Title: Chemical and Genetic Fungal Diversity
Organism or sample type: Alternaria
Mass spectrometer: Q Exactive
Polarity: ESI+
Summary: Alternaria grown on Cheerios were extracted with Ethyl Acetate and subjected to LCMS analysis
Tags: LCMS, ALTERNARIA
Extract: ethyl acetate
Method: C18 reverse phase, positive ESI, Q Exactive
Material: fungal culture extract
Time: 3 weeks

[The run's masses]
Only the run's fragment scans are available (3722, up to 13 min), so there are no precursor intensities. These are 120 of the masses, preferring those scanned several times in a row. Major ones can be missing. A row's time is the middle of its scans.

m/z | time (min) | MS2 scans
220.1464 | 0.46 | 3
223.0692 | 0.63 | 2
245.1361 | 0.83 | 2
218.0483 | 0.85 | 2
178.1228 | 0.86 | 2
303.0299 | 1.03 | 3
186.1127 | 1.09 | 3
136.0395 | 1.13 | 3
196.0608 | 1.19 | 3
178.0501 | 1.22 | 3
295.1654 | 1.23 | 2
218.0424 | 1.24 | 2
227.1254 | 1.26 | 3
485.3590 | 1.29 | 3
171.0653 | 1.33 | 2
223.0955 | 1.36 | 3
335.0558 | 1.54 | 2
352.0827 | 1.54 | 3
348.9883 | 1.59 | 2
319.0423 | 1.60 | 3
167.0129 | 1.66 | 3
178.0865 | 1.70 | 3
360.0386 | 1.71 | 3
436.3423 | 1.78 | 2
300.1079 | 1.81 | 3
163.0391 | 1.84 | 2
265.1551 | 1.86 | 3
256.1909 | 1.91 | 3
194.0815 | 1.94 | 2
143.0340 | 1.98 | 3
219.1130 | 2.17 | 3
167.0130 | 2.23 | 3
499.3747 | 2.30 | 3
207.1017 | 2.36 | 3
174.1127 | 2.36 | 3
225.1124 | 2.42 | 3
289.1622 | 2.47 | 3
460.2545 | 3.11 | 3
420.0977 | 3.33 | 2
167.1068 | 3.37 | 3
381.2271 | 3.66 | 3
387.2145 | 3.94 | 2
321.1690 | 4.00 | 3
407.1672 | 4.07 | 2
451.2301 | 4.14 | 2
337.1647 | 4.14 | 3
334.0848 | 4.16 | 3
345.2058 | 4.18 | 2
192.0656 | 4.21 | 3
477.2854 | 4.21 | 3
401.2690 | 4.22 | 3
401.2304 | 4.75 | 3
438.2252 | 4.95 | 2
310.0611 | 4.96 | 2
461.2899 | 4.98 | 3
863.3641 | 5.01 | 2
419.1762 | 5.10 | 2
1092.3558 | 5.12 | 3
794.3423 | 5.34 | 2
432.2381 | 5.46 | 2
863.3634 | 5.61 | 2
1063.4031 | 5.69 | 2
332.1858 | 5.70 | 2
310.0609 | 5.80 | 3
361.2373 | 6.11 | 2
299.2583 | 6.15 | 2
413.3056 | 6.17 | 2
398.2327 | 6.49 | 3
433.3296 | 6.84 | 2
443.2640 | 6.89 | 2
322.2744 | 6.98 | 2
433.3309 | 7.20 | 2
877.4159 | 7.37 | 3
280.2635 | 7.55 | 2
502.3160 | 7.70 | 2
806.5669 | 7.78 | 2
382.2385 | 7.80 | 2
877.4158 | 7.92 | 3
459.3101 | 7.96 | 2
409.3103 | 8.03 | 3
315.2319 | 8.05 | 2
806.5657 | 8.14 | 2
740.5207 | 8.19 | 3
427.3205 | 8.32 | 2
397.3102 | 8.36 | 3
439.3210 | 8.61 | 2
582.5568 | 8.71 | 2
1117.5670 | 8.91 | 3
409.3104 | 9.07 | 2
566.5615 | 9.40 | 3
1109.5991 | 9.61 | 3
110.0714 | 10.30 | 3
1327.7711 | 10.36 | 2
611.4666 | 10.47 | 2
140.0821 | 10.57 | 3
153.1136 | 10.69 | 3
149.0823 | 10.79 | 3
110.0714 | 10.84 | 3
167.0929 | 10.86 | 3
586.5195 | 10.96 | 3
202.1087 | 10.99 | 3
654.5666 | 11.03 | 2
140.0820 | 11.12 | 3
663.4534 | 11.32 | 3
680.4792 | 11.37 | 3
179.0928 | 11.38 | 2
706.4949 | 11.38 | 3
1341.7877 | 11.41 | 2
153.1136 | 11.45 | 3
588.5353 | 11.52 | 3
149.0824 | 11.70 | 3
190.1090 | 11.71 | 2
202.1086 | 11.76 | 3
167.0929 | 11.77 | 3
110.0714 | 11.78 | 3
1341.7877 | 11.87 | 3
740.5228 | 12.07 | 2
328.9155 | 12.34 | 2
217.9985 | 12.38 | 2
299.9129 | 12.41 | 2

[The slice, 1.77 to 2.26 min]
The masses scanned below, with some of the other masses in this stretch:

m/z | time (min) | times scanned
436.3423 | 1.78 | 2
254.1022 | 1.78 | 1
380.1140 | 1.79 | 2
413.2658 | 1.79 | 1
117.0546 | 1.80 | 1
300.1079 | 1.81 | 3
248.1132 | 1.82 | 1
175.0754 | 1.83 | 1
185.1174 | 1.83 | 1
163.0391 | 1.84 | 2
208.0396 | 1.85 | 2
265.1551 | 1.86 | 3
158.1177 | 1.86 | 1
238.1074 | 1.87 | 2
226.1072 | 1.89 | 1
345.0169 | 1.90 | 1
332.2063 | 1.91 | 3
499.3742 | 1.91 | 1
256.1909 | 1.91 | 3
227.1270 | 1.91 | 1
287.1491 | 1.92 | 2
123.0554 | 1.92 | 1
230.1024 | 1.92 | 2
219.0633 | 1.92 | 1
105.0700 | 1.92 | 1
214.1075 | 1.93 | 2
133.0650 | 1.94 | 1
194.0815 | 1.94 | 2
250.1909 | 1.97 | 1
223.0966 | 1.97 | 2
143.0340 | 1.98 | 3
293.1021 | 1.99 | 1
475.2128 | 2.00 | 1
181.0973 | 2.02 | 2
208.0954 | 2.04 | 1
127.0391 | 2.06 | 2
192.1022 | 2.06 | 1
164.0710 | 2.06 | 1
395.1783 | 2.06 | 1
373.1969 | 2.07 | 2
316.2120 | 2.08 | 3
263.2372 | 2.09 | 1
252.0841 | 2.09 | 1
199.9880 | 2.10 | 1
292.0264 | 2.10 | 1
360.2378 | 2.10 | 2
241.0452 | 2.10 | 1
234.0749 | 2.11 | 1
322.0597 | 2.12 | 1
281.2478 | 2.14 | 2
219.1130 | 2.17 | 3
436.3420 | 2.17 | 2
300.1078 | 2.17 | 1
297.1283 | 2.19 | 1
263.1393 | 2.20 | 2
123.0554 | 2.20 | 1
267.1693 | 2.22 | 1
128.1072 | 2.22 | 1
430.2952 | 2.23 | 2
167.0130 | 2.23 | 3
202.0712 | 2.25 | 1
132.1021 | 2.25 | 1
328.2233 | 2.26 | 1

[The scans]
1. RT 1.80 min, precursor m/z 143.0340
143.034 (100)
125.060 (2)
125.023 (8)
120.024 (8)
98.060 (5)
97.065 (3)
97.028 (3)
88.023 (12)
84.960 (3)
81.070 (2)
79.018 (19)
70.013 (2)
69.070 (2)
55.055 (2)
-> C6H7O4+; most likely C6H6O4 as [M+H]+. No structure assigned.

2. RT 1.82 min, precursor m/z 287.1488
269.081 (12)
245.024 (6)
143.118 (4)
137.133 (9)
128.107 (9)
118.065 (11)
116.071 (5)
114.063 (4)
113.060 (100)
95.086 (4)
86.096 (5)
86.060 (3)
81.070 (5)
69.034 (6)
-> [M+H]+ of C14H22O6; best candidate, uncertain: C=C(C)C(=O)OCCOCCOCCOC(=O)C(=C)C. Estimated probability 0.57.
Candidates for C14H22O6 [M+H]+, with the chance of each:
- C=C(C)C(=O)OCCOCCOCCOC(=O)C(=C)C 57%
- something else 43%
Peaks:
- 69.034 = C4H5O+
- 81.070 = C6H9+
- 113.060 = C6H9O2+
- 137.133 = C10H17+

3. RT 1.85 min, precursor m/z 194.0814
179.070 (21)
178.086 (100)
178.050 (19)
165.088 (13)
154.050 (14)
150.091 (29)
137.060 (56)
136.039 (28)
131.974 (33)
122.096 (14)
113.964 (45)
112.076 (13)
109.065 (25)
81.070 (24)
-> Ion formula C10H12NO3+; adduct and structure open. A better scan would help confirm this. Estimated probability 0.94.
Peaks:
- 81.070 = C6H9+
- 109.065 = C7H9O+
- 112.076 = C6H10NO+
- 122.096 = C8H12N+
- 136.039 = C7H6NO2+
- 137.060 = C8H9O2+
- 150.091 = C9H12NO+
- 154.050 = C7H8NO3+
- 178.050 = C9H8NO3+

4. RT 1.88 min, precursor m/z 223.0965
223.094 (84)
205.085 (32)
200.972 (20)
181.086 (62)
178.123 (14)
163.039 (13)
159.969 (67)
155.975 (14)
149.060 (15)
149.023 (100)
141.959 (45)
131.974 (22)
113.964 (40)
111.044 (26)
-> Mass differences fit H2O to 205.085, C2H2O to 181.086. Small ions: 111.044 C6H7O2+.

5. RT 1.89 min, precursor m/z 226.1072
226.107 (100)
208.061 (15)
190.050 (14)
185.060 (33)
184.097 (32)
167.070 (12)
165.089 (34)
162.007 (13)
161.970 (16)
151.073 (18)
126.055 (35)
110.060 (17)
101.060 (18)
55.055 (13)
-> Ion formula C11H16NO4+; adduct and structure open. A better scan would help confirm this. Estimated probability 0.91.
Peaks:
- 55.055 = C4H7+
- 101.060 = C5H9O2+
- 110.060 = C6H8NO+
- 126.055 = C6H8NO2+
- 167.070 = C9H11O3+
- 184.097 = C9H14NO3+
- 226.107 = precursor

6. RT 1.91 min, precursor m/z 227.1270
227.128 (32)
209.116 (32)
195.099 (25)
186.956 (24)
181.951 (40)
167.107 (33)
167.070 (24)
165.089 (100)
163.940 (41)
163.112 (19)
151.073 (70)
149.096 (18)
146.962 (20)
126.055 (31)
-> Mass differences fit H2O to 209.116, C2H4O2 to 167.107, CH2O2 + H2O to 163.112. Small ions: 163.112 C11H15O+, 149.096 C10H13O+.

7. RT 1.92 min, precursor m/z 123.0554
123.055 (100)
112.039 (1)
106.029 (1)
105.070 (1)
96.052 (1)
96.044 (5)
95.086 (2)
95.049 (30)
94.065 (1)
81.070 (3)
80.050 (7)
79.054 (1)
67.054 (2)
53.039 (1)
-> Ion formula C6H7N2O+; adduct and structure open.

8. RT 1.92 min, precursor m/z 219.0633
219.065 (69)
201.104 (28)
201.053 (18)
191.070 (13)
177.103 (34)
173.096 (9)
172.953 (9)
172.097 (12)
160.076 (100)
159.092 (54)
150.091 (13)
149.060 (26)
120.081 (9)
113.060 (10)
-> Mass differences fit H2O to 201.053. Small ions: 113.060 C6H9O2+.

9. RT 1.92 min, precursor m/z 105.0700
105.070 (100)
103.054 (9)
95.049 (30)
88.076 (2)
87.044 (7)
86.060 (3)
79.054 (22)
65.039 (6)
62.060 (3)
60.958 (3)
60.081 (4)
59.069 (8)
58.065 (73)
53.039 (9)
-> Ion formula C8H9+; adduct and structure open.

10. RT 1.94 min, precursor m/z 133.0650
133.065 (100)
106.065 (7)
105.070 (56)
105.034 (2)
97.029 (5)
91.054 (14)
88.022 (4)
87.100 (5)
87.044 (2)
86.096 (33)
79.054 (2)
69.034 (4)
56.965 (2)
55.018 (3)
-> Mass differences fit CO to 105.070, C2H2O to 91.054. Small ions: 105.070 C8H9+, 91.054 C7H7+, 86.096 C5H12N+, 55.018 C3H3O+. Commonly read as 91.054 (benzyl or tropylium), 86.096 (leucine or isoleucine immonium), though other structures fit.

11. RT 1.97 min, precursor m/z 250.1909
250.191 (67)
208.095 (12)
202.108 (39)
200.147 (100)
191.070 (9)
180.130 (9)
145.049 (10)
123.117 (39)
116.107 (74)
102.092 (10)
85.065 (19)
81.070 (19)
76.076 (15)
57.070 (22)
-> Small ions: 123.117 C9H15+, 116.107 C6H14NO+, 102.092 C5H12NO+, 85.065 C5H9O+, 81.070 C6H9+, 76.076 C3H10NO+, 57.070 C4H9+.

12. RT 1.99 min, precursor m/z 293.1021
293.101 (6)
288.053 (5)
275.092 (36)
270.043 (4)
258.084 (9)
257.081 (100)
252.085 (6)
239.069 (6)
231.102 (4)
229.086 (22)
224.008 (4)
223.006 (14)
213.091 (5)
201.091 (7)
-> Level 3: C15H16O6 | [M+H]+ | Altenuene or isomer | c1(O)cc(OC)cc2c1C(=O)OC1(C)CC(O)C(O)C=C21.
Peaks:
- 213.091 = C14H13O2+
- 229.086 = C14H13O3+
- 231.102 = C14H15O3+
- 257.081 = C15H13O4+
- 275.092 = C15H15O5+
- 293.101 = precursor

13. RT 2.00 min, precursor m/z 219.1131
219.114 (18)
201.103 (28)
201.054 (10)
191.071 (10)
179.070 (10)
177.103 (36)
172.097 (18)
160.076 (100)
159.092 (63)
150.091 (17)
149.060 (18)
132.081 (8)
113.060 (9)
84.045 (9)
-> C12H15N2O2+; most likely C12H14N2O2 as [M+H]+. No structure assigned. Estimated probability 0.74.
Peaks:
- 84.045 = C4H6NO+
- 113.060 = C6H9O2+
- 132.081 = C9H10N+
- 149.060 = C9H9O2+
- 150.091 = C9H12NO+
- 159.092 = C10H11N2+
- 160.076 = C10H10NO+
- 177.103 = C10H13N2O+
- 201.103 = C12H13N2O+
- 219.114 = precursor

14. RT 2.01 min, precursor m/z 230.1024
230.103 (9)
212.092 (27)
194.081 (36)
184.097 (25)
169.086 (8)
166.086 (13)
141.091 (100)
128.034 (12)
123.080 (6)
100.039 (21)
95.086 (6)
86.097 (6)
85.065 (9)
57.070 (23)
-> C10H16NO5+; most likely C10H15NO5 as [M+H]+. No structure assigned. Estimated probability 0.82.
Peaks:
- 57.070 = C4H9+
- 85.065 = C5H9O+
- 86.097 = C5H12N+
- 95.086 = C7H11+
- 100.039 = C4H6NO2+
- 123.080 = C8H11O+
- 128.034 = C5H6NO3+
- 141.091 = C8H13O2+
- 166.086 = C9H12NO2+
- 169.086 = C9H13O3+
- 184.097 = C9H14NO3+
- 194.081 = C10H12NO3+
- 212.092 = C10H14NO4+
- 230.103 = precursor

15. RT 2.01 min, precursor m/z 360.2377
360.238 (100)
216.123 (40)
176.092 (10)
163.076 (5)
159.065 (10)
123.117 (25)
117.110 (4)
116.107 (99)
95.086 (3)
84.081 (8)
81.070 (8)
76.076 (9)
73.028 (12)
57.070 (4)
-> C18H34NO6+; most likely C18H33NO6 as [M+H]+. No structure assigned. Estimated probability 0.93.
Peaks:
- 73.028 = C3H5O2+
- 76.076 = C3H10NO+
- 81.070 = C6H9+
- 84.081 = C5H10N+
- 116.107 = C6H14NO+
- 123.117 = C9H15+
- 159.065 = C7H11O4+
- 163.076 = C10H11O2+
- 176.092 = C7H14NO4+
- 216.123 = C10H18NO4+
- 360.238 = precursor

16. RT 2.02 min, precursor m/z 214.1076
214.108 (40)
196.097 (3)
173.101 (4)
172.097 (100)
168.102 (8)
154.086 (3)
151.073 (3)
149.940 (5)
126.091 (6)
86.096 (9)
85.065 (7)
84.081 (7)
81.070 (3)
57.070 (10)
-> Ion formula C10H16NO4+; adduct and structure open. Estimated probability 1.00.
Peaks:
- 57.070 = C4H9+
- 84.081 = C5H10N+
- 85.065 = C5H9O+
- 86.096 = C5H12N+
- 126.091 = C7H12NO+
- 168.102 = C9H14NO2+
- 172.097 = C8H14NO3+
- 214.108 = precursor

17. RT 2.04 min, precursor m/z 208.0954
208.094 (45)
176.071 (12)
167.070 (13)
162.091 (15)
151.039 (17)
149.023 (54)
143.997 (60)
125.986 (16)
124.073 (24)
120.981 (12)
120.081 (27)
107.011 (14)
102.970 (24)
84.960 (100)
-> Mass differences fit CH2O2 to 162.091. Small ions: 120.081 C8H10N+. Commonly read as 120.081 (phenylalanine immonium), though other structures fit.

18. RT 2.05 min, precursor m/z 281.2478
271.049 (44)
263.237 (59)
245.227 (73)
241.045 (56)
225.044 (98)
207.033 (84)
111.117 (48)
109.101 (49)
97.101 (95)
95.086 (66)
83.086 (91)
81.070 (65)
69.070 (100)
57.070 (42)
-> Ion formula C18H33O2+; adduct and structure open. Estimated probability 1.00.
Peaks:
- 57.070 = C4H9+
- 69.070 = C5H9+
- 81.070 = C6H9+
- 83.086 = C6H11+
- 95.086 = C7H11+
- 97.101 = C7H13+
- 109.101 = C8H13+
- 111.117 = C8H15+
- 245.227 = C18H29+
- 263.237 = C18H31O+

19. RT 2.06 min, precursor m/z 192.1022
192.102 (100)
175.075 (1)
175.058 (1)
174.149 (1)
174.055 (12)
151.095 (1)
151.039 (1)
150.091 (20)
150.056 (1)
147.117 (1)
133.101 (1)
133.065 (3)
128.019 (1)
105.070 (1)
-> Ion formula C11H14NO2+; adduct and structure open. A better scan would help confirm this. Estimated probability 0.96.
Peaks:
- 105.070 = C8H9+
- 133.065 = C9H9O+
- 133.101 = C10H13+
- 150.091 = C9H12NO+
- 192.102 = precursor

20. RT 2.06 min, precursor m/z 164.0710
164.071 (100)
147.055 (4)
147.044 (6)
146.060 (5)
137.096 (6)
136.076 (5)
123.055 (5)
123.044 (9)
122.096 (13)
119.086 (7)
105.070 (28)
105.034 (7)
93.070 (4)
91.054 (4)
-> Tentative composition C9H10NO2+. Estimated probability 0.78.
Peaks:
- 91.054 = C7H7+
- 93.070 = C7H9+
- 105.034 = C7H5O+
- 105.070 = C8H9+
- 123.044 = C7H7O2+
- 136.076 = C8H10NO+
- 146.060 = C9H8NO+
- 147.044 = C9H7O2+
- 164.071 = precursor

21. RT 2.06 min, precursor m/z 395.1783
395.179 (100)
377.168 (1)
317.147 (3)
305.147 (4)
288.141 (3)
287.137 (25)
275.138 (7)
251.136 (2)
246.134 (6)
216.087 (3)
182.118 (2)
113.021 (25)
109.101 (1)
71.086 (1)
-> Tentative composition C17H28N2NaO7+. Estimated probability 0.68.
Peaks:
- 71.086 = C5H11+
- 113.021 = C3H6NaO3+
- 182.118 = C10H16NO2+
- 216.087 = C9H14NO5+
- 246.134 = C11H20NO5+
- 251.136 = C11H20N2NaO3+
- 275.138 = C13H20N2NaO3+
- 287.137 = C14H20N2NaO3+
- 305.147 = C14H22N2NaO4+
- 317.147 = C15H22N2NaO4+
- 377.168 = C17H26N2NaO6+
- 395.179 = precursor

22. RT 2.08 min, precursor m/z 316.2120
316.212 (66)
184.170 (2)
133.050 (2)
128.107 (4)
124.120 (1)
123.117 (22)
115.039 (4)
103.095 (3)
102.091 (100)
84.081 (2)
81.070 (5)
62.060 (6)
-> C16H30NO5+; most likely C16H29NO5 as [M+H]+. No structure assigned. Estimated probability 0.92.
Candidates for C16H29NO5 [M+H]+, with the chance of each:
- COC(=O)CCC(=O)OCCN1C(C)(C)CC(O)CC1(C)C 11%
- CC1(C)CC(OC(=O)CCCC(=O)O)CC(C)(C)N1CCO (in silico) 3%
- COC(=O)CCC(=O)OC1CC(C)(C)N(CCO)C(C)(C)C1 (in silico) 3%
- something else 83%
Peaks:
- 62.060 = C2H8NO+
- 81.070 = C6H9+
- 102.091 = C5H12NO+
- 123.117 = C9H15+
- 316.212 = precursor

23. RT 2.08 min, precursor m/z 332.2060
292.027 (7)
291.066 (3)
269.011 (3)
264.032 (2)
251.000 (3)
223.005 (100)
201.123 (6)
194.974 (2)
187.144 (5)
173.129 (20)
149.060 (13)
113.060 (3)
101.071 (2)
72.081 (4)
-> Tentative composition C16H30NO6+. A better scan would help confirm this. Much of the strong signal is not assigned to this ion.

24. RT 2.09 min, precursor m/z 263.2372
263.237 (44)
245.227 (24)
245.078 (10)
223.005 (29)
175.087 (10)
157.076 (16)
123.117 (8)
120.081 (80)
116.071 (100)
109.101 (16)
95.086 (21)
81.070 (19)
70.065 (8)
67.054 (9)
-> Mass differences fit H2O to 245.227. Small ions: 123.117 C9H15+, 109.101 C8H13+, 95.086 C7H11+, 81.070 C6H9+, 67.054 C5H7+.

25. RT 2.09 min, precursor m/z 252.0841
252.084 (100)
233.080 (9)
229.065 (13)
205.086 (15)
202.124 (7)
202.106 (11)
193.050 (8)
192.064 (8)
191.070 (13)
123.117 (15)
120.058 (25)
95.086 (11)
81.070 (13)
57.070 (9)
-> Ion formula C10H15NNaO5+; adduct and structure open. This ion alone may not settle the call. Estimated probability 0.97.
Peaks:
- 57.070 = C4H9+
- 81.070 = C6H9+
- 95.086 = C7H11+
- 120.058 = C8H8O+•
- 193.050 = C10H9O4+
- 252.084 = precursor

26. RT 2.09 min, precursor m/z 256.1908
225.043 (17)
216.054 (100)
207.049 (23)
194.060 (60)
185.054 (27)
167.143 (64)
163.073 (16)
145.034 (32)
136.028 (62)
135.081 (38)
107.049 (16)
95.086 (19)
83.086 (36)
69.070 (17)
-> Tentative composition C14H26NO3+. Much of the strong signal is not assigned to this ion.

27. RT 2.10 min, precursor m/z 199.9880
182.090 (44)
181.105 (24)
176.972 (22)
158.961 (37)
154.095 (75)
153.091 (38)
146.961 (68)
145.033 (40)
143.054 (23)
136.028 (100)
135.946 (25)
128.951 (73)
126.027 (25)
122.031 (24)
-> Likely iron adduct ion: FeC5H8N2O3+. A better scan would help confirm this. Estimated probability 0.93.

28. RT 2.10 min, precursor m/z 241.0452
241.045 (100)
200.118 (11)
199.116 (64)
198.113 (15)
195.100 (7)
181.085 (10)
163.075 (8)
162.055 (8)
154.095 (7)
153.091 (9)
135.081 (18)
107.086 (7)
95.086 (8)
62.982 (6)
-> Not annotated.

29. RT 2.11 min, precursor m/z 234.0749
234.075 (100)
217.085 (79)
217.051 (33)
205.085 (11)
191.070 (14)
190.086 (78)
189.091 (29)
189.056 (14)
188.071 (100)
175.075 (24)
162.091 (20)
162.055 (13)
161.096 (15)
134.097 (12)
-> Mass differences fit HNCO to 191.070, CO2 to 190.086, CH2O2 to 188.071. Small ions: 134.097 C9H12N+.

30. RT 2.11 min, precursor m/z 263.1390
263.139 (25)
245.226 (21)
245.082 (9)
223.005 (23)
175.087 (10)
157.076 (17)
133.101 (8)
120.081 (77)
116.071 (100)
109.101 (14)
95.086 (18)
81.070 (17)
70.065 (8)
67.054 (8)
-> Tentative composition C14H19N2O3+. Estimated probability 0.59.
Peaks:
- 67.054 = C5H7+
- 70.065 = C4H8N+
- 81.070 = C6H9+
- 95.086 = C7H11+
- 109.101 = C8H13+
- 116.071 = C5H10NO2+
- 120.081 = C8H10N+
- 133.101 = C10H13+
- 157.076 = C10H9N2+
- 175.087 = C10H11N2O+
- 263.139 = precursor

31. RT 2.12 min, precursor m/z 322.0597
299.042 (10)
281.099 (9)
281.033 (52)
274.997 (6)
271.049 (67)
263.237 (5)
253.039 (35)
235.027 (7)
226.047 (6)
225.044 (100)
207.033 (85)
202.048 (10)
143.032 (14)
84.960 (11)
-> Reads as siloxane background ion. Estimated probability 0.95.

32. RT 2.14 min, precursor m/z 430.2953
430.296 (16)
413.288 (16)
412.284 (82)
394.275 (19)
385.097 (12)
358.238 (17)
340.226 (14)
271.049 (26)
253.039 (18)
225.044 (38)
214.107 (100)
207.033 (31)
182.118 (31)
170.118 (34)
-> Likely CCC(C)c1c(O)c(C(=O)C2C3C(C)CC(C)CC3C=CC2C2(C)OC2C)c(O)n1C (C26H39NO4, [M+H]+). Estimated probability 0.71.
Candidates for C26H39NO4 [M+H]+, with the chance of each:
- CCC(C)c1c(O)c(C(=O)C2C3C(C)CC(C)CC3C=CC2C2(C)OC2C)c(O)n1C 71%
- C=C(C(C)O)C1C=CC2CC(C)CC(C)C2C1C(O)=C1C(=O)C(C(C)CC)N(C)C1=O 8%
- CC1=CC2CC(C)CC(C)C2C(C(=O)C2=C(O)C(C(C)C)N(C)C2=O)C1C1(C)OC1C 3%
- something else 18%
Peaks:
- 170.118 = C9H16NO2+ (*c1c(O)c(C(C)CC)n(C)c1O)
- 182.118 = C10H16NO2+
- 214.107 = C10H16NO4+
- 340.226 = C22H30NO2+
- 358.238 = C22H32NO3+ (*C1C=CC2CC(C)CC(C)C2C1C(=O)c1c(O)c(C(C)CC)n(C)c1O)
- 394.275 = C26H36NO2+
- 412.284 = C26H38NO3+
- 430.296 = precursor

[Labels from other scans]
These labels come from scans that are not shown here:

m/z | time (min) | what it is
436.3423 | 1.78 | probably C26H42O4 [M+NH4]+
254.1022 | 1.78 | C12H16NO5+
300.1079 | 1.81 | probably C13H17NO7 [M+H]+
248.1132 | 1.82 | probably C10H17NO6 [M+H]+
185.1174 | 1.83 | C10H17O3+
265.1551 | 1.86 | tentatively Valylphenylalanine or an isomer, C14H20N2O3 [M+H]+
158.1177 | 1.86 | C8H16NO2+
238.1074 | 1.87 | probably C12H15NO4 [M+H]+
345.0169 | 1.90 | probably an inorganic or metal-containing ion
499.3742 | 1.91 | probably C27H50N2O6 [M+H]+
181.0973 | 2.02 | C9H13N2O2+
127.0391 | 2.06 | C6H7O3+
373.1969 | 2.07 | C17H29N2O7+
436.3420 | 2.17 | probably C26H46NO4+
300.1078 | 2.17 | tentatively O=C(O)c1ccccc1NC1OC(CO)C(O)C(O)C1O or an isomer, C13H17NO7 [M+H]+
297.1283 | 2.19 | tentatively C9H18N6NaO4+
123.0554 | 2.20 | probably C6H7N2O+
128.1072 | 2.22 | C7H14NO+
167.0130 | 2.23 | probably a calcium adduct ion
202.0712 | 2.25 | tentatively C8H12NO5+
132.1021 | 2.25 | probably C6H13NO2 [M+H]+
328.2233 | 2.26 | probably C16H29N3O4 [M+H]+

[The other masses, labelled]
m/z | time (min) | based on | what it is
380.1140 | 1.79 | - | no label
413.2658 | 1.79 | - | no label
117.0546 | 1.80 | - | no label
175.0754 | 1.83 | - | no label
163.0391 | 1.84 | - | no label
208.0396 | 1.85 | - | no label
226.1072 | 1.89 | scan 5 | probably C11H16NO4+
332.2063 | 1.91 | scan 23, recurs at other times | tentatively C16H30NO6+ (the spectrum may be mixed) (perhaps background, or a peak's tail)
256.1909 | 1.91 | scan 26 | tentatively C14H26NO3+ (the spectrum may be mixed)
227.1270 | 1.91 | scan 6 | no label
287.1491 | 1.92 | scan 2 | tentatively C=C(C)C(=O)OCCOCCOCCOC(=O)C(=C)C, C14H22O6 [M+H]+, usually a lab contaminant
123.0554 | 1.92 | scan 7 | probably C6H7N2O+
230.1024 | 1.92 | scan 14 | probably C10H15NO5 [M+H]+
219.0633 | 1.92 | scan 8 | no label
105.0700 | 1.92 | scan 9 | probably C8H9+
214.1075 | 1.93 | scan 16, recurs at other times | C10H16NO4+ (perhaps background, or a peak's tail)
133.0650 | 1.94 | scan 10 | no label
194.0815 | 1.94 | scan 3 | probably C10H12NO3+
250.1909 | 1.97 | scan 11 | no label
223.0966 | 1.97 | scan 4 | no label
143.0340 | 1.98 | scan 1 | probably C6H6O4 [M+H]+
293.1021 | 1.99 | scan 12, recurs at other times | tentatively Altenuene or an isomer, C15H16O6 [M+H]+ (perhaps background, or a peak's tail)
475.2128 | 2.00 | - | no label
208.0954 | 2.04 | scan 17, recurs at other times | no label (perhaps background, or a peak's tail)
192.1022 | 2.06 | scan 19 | probably C11H14NO2+
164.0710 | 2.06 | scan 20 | tentatively C9H10NO2+
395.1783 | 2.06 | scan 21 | tentatively C17H28N2NaO7+
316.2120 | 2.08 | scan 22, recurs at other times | probably C16H29NO5 [M+H]+ (perhaps background, or a peak's tail)
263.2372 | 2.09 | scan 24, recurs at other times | no label (perhaps background, or a peak's tail)
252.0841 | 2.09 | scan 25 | probably C10H15NNaO5+
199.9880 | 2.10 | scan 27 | probably an iron adduct ion
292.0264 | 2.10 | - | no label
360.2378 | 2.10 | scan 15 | probably C18H33NO6 [M+H]+
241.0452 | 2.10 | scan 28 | no label
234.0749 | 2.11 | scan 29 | no label
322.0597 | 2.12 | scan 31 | probably a siloxane background ion
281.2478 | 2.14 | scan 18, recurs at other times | C18H33O2+ (perhaps background, or a peak's tail)
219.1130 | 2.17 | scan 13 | probably C12H14N2O2 [M+H]+
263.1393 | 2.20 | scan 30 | tentatively C14H19N2O3+
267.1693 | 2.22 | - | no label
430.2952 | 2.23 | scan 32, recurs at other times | likely CCC(C)c1c(O)c(C(=O)C2C3C(C)CC(C)CC3C=CC2C2(C)OC2C)c(O)n1C, C26H39NO4 [M+H]+ (perhaps background, or a peak's tail)